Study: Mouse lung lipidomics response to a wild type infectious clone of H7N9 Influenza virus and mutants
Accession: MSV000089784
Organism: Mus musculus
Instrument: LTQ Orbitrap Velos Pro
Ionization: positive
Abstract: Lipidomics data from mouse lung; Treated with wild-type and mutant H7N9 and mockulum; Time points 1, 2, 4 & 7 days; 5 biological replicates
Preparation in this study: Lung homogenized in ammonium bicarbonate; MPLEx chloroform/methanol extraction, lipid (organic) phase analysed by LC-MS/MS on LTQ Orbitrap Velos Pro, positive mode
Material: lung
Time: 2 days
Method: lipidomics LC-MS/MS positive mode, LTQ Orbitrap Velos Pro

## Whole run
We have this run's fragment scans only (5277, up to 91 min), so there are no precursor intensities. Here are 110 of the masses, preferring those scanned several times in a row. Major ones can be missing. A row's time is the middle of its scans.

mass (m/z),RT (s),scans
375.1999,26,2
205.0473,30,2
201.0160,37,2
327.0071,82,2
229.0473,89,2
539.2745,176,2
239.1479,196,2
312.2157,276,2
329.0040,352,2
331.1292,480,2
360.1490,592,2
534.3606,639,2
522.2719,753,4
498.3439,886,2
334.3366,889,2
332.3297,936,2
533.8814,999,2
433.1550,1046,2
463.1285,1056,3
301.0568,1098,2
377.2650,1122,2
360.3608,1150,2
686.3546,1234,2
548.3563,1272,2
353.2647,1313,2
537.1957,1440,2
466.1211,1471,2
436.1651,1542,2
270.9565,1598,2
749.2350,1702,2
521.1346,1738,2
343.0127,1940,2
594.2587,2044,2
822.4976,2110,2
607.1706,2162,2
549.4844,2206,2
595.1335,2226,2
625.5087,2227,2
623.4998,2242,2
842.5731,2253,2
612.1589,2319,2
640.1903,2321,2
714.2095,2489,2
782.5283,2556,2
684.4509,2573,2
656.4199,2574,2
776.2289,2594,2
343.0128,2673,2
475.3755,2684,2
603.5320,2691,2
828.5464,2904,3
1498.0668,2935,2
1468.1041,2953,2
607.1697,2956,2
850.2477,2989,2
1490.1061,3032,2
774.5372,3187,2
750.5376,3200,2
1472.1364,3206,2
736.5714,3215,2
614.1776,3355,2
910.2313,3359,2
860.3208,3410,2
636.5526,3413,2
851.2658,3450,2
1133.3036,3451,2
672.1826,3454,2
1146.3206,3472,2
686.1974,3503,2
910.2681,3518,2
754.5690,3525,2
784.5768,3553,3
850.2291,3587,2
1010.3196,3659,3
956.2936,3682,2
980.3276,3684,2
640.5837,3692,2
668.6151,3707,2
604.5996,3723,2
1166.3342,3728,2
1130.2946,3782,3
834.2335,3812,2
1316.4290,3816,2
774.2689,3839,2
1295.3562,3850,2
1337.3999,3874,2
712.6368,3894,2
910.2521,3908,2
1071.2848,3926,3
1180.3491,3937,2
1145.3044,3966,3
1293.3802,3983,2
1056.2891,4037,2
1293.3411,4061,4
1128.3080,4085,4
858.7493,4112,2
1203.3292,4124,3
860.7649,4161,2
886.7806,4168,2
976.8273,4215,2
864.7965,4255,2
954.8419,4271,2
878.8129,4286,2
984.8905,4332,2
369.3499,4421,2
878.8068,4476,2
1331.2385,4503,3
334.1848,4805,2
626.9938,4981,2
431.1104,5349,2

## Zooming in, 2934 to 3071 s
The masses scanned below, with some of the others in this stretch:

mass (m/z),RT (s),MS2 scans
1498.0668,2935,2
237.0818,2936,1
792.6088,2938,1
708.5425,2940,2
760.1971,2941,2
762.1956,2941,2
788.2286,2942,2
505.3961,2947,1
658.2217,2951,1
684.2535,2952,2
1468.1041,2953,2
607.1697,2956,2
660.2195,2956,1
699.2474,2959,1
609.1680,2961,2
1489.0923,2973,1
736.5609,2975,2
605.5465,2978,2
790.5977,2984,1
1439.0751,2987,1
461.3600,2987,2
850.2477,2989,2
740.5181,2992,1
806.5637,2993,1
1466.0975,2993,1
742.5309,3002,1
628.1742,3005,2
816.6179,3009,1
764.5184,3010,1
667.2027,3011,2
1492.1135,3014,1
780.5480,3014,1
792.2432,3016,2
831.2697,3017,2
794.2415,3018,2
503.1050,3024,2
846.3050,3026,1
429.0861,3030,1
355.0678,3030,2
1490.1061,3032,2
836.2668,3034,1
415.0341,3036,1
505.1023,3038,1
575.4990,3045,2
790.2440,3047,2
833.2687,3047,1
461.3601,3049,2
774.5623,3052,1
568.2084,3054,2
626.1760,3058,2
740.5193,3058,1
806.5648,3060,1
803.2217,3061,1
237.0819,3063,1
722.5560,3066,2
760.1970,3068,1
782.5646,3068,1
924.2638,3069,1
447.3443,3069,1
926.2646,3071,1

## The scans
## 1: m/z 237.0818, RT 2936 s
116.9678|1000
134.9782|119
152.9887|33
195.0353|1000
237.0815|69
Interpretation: Reads as inorganic or metal-containing ion.

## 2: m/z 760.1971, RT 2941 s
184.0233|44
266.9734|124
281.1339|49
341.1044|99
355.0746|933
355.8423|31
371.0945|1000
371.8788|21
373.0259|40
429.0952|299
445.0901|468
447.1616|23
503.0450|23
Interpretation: Reads as siloxane background ion. This scan alone may not settle the call.

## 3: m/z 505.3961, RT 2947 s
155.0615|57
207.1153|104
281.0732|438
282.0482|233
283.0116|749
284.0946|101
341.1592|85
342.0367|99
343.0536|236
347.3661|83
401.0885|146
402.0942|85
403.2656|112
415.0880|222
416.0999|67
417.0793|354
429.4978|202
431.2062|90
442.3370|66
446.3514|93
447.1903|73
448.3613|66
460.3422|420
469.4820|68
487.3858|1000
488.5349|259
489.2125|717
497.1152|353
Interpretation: Best ion formula, uncertain: C30H53N2O4+. Some main peaks are unassigned, so the spectrum may be mixed.

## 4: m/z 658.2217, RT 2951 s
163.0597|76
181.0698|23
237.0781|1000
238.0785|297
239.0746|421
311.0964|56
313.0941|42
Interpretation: Formula candidates: C29H41NO14P+, score 0.11.

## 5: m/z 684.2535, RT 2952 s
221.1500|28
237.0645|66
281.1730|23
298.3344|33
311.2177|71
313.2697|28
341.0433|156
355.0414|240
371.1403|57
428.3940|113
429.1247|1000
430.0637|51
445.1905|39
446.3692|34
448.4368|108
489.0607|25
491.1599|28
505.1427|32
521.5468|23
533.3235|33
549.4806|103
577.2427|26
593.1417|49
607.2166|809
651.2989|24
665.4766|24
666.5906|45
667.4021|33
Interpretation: Reads as siloxane background ion. This scan alone may not settle the call.

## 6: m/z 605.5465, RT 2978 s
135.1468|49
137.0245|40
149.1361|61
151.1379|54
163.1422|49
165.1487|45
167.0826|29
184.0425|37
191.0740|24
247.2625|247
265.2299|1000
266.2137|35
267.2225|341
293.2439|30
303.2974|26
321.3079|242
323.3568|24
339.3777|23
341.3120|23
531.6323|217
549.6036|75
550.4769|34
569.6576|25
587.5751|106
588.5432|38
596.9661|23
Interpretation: Best ion formula, uncertain: C39H73O4+. Some main peaks are unassigned, so the spectrum may be mixed.

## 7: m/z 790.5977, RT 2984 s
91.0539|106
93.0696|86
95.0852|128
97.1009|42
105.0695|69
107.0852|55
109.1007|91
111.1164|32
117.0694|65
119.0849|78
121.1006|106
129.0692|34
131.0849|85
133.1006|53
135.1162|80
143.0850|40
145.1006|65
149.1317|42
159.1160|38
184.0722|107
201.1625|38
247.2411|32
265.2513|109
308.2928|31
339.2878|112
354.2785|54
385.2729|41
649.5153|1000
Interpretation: By mass alone: 145.1006 C11H13+, 135.1162 C10H15+, 133.1006 C10H13+, 131.0849 C10H11+, 121.1006 C9H13+, 119.0849 C9H11+, 117.0694 C9H9+, 109.1007 C8H13+, 107.0852 C8H11+, 105.0695 C8H9+, 95.0852 C7H11+, 93.0696 C7H9+, 91.0539 C7H7+.

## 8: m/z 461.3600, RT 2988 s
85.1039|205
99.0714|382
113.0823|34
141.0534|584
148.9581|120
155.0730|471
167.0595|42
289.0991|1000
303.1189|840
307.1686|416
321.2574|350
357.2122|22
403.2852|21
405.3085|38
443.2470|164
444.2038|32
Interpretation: Best ion formula, uncertain: C29H49O4+. This scan alone may not settle the call. Some main peaks are unassigned, so the spectrum may be mixed.

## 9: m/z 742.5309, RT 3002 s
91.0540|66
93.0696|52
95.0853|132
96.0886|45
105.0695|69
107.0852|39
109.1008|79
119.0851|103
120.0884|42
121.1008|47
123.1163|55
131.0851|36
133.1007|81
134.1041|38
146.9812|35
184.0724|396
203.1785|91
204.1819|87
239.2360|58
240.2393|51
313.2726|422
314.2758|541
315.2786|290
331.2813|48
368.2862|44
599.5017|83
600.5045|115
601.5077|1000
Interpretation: Best ion formula, uncertain: C39H78NNaO8P+. The call may need more than this one scan.
Peaks:
600.5045 C33H72NNaO4P+
331.2813 C19H39O4+
313.2726 C19H37O3+
239.2360 C16H31O+
203.1785 C15H23+
133.1007 C10H13+
123.1163 C9H15+
121.1008 C9H13+
119.0851 C9H11+
109.1008 C8H13+
105.0695 C8H9+
95.0853 C7H11+
93.0696 C7H9+
91.0540 C7H7+

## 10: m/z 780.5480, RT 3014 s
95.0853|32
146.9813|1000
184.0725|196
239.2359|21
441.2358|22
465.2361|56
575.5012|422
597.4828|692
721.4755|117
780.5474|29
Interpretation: Likely formula C42H80NO8P ([M+Na]+, ion C42H80NNaO8P+).
Peaks:
780.5474 C42H80NNaO8P+ (precursor)
721.4755 C39H71NaO8P+ loss of C3H9N
465.2361 C23H39NaO6P+
146.9813 C2H5NaO4P+

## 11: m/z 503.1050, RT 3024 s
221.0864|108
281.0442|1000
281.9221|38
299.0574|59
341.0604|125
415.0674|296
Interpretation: Reads as siloxane background ion. This scan alone may not settle the call.

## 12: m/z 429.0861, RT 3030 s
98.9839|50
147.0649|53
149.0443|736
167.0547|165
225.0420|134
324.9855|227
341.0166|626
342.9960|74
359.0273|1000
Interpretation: Reads as siloxane background ion.

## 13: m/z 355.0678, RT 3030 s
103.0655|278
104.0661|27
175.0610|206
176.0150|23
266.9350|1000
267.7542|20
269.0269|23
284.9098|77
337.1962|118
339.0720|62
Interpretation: Reads as siloxane background ion. This scan alone may not settle the call.

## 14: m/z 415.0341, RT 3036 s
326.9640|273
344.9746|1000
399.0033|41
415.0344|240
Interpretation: Reads as inorganic or metal-containing ion.

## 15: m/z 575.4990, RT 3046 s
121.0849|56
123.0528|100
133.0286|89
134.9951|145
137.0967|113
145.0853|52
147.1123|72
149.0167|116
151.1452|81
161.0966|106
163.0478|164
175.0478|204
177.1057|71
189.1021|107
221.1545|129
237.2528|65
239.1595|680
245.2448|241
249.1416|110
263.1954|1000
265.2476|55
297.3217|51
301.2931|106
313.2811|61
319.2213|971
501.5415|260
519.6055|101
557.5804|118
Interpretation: The ion is C37H67O4+. This scan alone may not settle the call. Some main peaks are unassigned, so the spectrum may be mixed.

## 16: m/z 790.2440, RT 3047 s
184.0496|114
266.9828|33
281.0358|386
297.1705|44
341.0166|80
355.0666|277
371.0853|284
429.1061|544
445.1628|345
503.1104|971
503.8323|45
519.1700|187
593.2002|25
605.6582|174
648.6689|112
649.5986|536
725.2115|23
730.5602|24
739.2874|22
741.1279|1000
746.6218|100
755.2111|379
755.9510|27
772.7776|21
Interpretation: Reads as siloxane background ion. This scan alone may not settle the call.

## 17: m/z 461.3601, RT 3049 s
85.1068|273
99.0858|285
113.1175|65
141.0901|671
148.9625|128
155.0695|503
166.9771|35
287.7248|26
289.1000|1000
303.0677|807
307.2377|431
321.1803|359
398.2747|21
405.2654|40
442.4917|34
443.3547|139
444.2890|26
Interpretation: Best ion formula, uncertain: C29H49O4+. Some main peaks are unassigned, so the spectrum may be mixed.

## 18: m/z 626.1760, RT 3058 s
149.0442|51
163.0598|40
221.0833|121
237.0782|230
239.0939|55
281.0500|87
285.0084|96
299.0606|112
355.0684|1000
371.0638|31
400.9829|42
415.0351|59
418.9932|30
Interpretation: Reads as siloxane background ion.

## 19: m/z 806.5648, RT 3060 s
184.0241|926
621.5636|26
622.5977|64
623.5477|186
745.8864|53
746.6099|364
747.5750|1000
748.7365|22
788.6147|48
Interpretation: Best ion formula, uncertain: C46H81NO8P+. This scan alone may not settle the call.

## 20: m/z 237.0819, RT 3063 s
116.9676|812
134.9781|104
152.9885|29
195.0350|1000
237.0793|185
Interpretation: Reads as inorganic or metal-containing ion.

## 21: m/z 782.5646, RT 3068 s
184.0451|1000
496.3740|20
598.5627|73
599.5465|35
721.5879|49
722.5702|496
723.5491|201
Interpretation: Best ion formula, uncertain: C44H81NO8P+.

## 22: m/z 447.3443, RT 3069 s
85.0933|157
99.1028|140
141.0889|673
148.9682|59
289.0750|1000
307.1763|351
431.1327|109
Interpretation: Best ion formula, uncertain: C28H47O4+. This scan alone may not settle the call. Some main peaks are unassigned, so the spectrum may be mixed.

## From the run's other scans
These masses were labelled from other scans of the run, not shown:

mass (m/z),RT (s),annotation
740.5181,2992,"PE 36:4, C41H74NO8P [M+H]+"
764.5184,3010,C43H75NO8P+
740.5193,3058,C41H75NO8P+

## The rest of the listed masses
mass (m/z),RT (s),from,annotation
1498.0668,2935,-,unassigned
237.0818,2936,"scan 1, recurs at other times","probably an inorganic or metal-containing ion (perhaps background, or a peak's tail)"
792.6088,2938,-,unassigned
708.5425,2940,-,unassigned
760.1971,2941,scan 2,probably a siloxane background ion
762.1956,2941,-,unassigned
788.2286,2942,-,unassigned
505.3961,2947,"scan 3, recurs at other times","tentatively C30H53N2O4+ (the spectrum may be mixed) (perhaps background, or a peak's tail)"
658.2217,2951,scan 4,unassigned
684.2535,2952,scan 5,probably a siloxane background ion
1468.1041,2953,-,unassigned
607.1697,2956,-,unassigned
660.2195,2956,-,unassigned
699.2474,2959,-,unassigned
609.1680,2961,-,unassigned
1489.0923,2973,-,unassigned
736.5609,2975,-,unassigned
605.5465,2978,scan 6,tentatively C39H73O4+ (the spectrum may be mixed)
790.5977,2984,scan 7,unassigned
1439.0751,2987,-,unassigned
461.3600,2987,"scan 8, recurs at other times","tentatively C29H49O4+ (the spectrum may be mixed) (perhaps background, or a peak's tail)"
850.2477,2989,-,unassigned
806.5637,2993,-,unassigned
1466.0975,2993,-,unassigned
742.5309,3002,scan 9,tentatively C39H78NNaO8P+
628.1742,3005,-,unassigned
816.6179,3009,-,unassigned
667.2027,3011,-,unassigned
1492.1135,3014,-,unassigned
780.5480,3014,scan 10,probably C42H80NO8P [M+Na]+
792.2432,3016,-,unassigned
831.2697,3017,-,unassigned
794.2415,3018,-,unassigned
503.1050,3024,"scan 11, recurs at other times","probably a siloxane background ion (perhaps background, or a peak's tail)"
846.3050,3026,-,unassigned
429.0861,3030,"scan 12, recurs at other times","probably a siloxane background ion (perhaps background, or a peak's tail)"
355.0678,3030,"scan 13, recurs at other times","probably a siloxane background ion (perhaps background, or a peak's tail)"
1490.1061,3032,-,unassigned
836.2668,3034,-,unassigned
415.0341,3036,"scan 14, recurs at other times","probably an inorganic or metal-containing ion (perhaps background, or a peak's tail)"
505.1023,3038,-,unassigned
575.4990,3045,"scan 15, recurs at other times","probably C37H67O4+ (the spectrum may be mixed) (perhaps background, or a peak's tail)"
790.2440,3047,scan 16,probably a siloxane background ion
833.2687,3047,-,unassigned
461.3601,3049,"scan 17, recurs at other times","tentatively C29H49O4+ (the spectrum may be mixed) (perhaps background, or a peak's tail)"
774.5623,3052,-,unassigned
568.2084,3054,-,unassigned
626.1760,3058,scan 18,probably a siloxane background ion
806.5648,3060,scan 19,tentatively C46H81NO8P+
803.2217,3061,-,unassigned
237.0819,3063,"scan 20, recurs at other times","probably an inorganic or metal-containing ion (perhaps background, or a peak's tail)"
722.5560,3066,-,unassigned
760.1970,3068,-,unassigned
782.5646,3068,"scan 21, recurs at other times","tentatively C44H81NO8P+ (perhaps background, or a peak's tail)"
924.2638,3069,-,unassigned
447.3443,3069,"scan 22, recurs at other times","tentatively C28H47O4+ (the spectrum may be mixed) (perhaps background, or a peak's tail)"
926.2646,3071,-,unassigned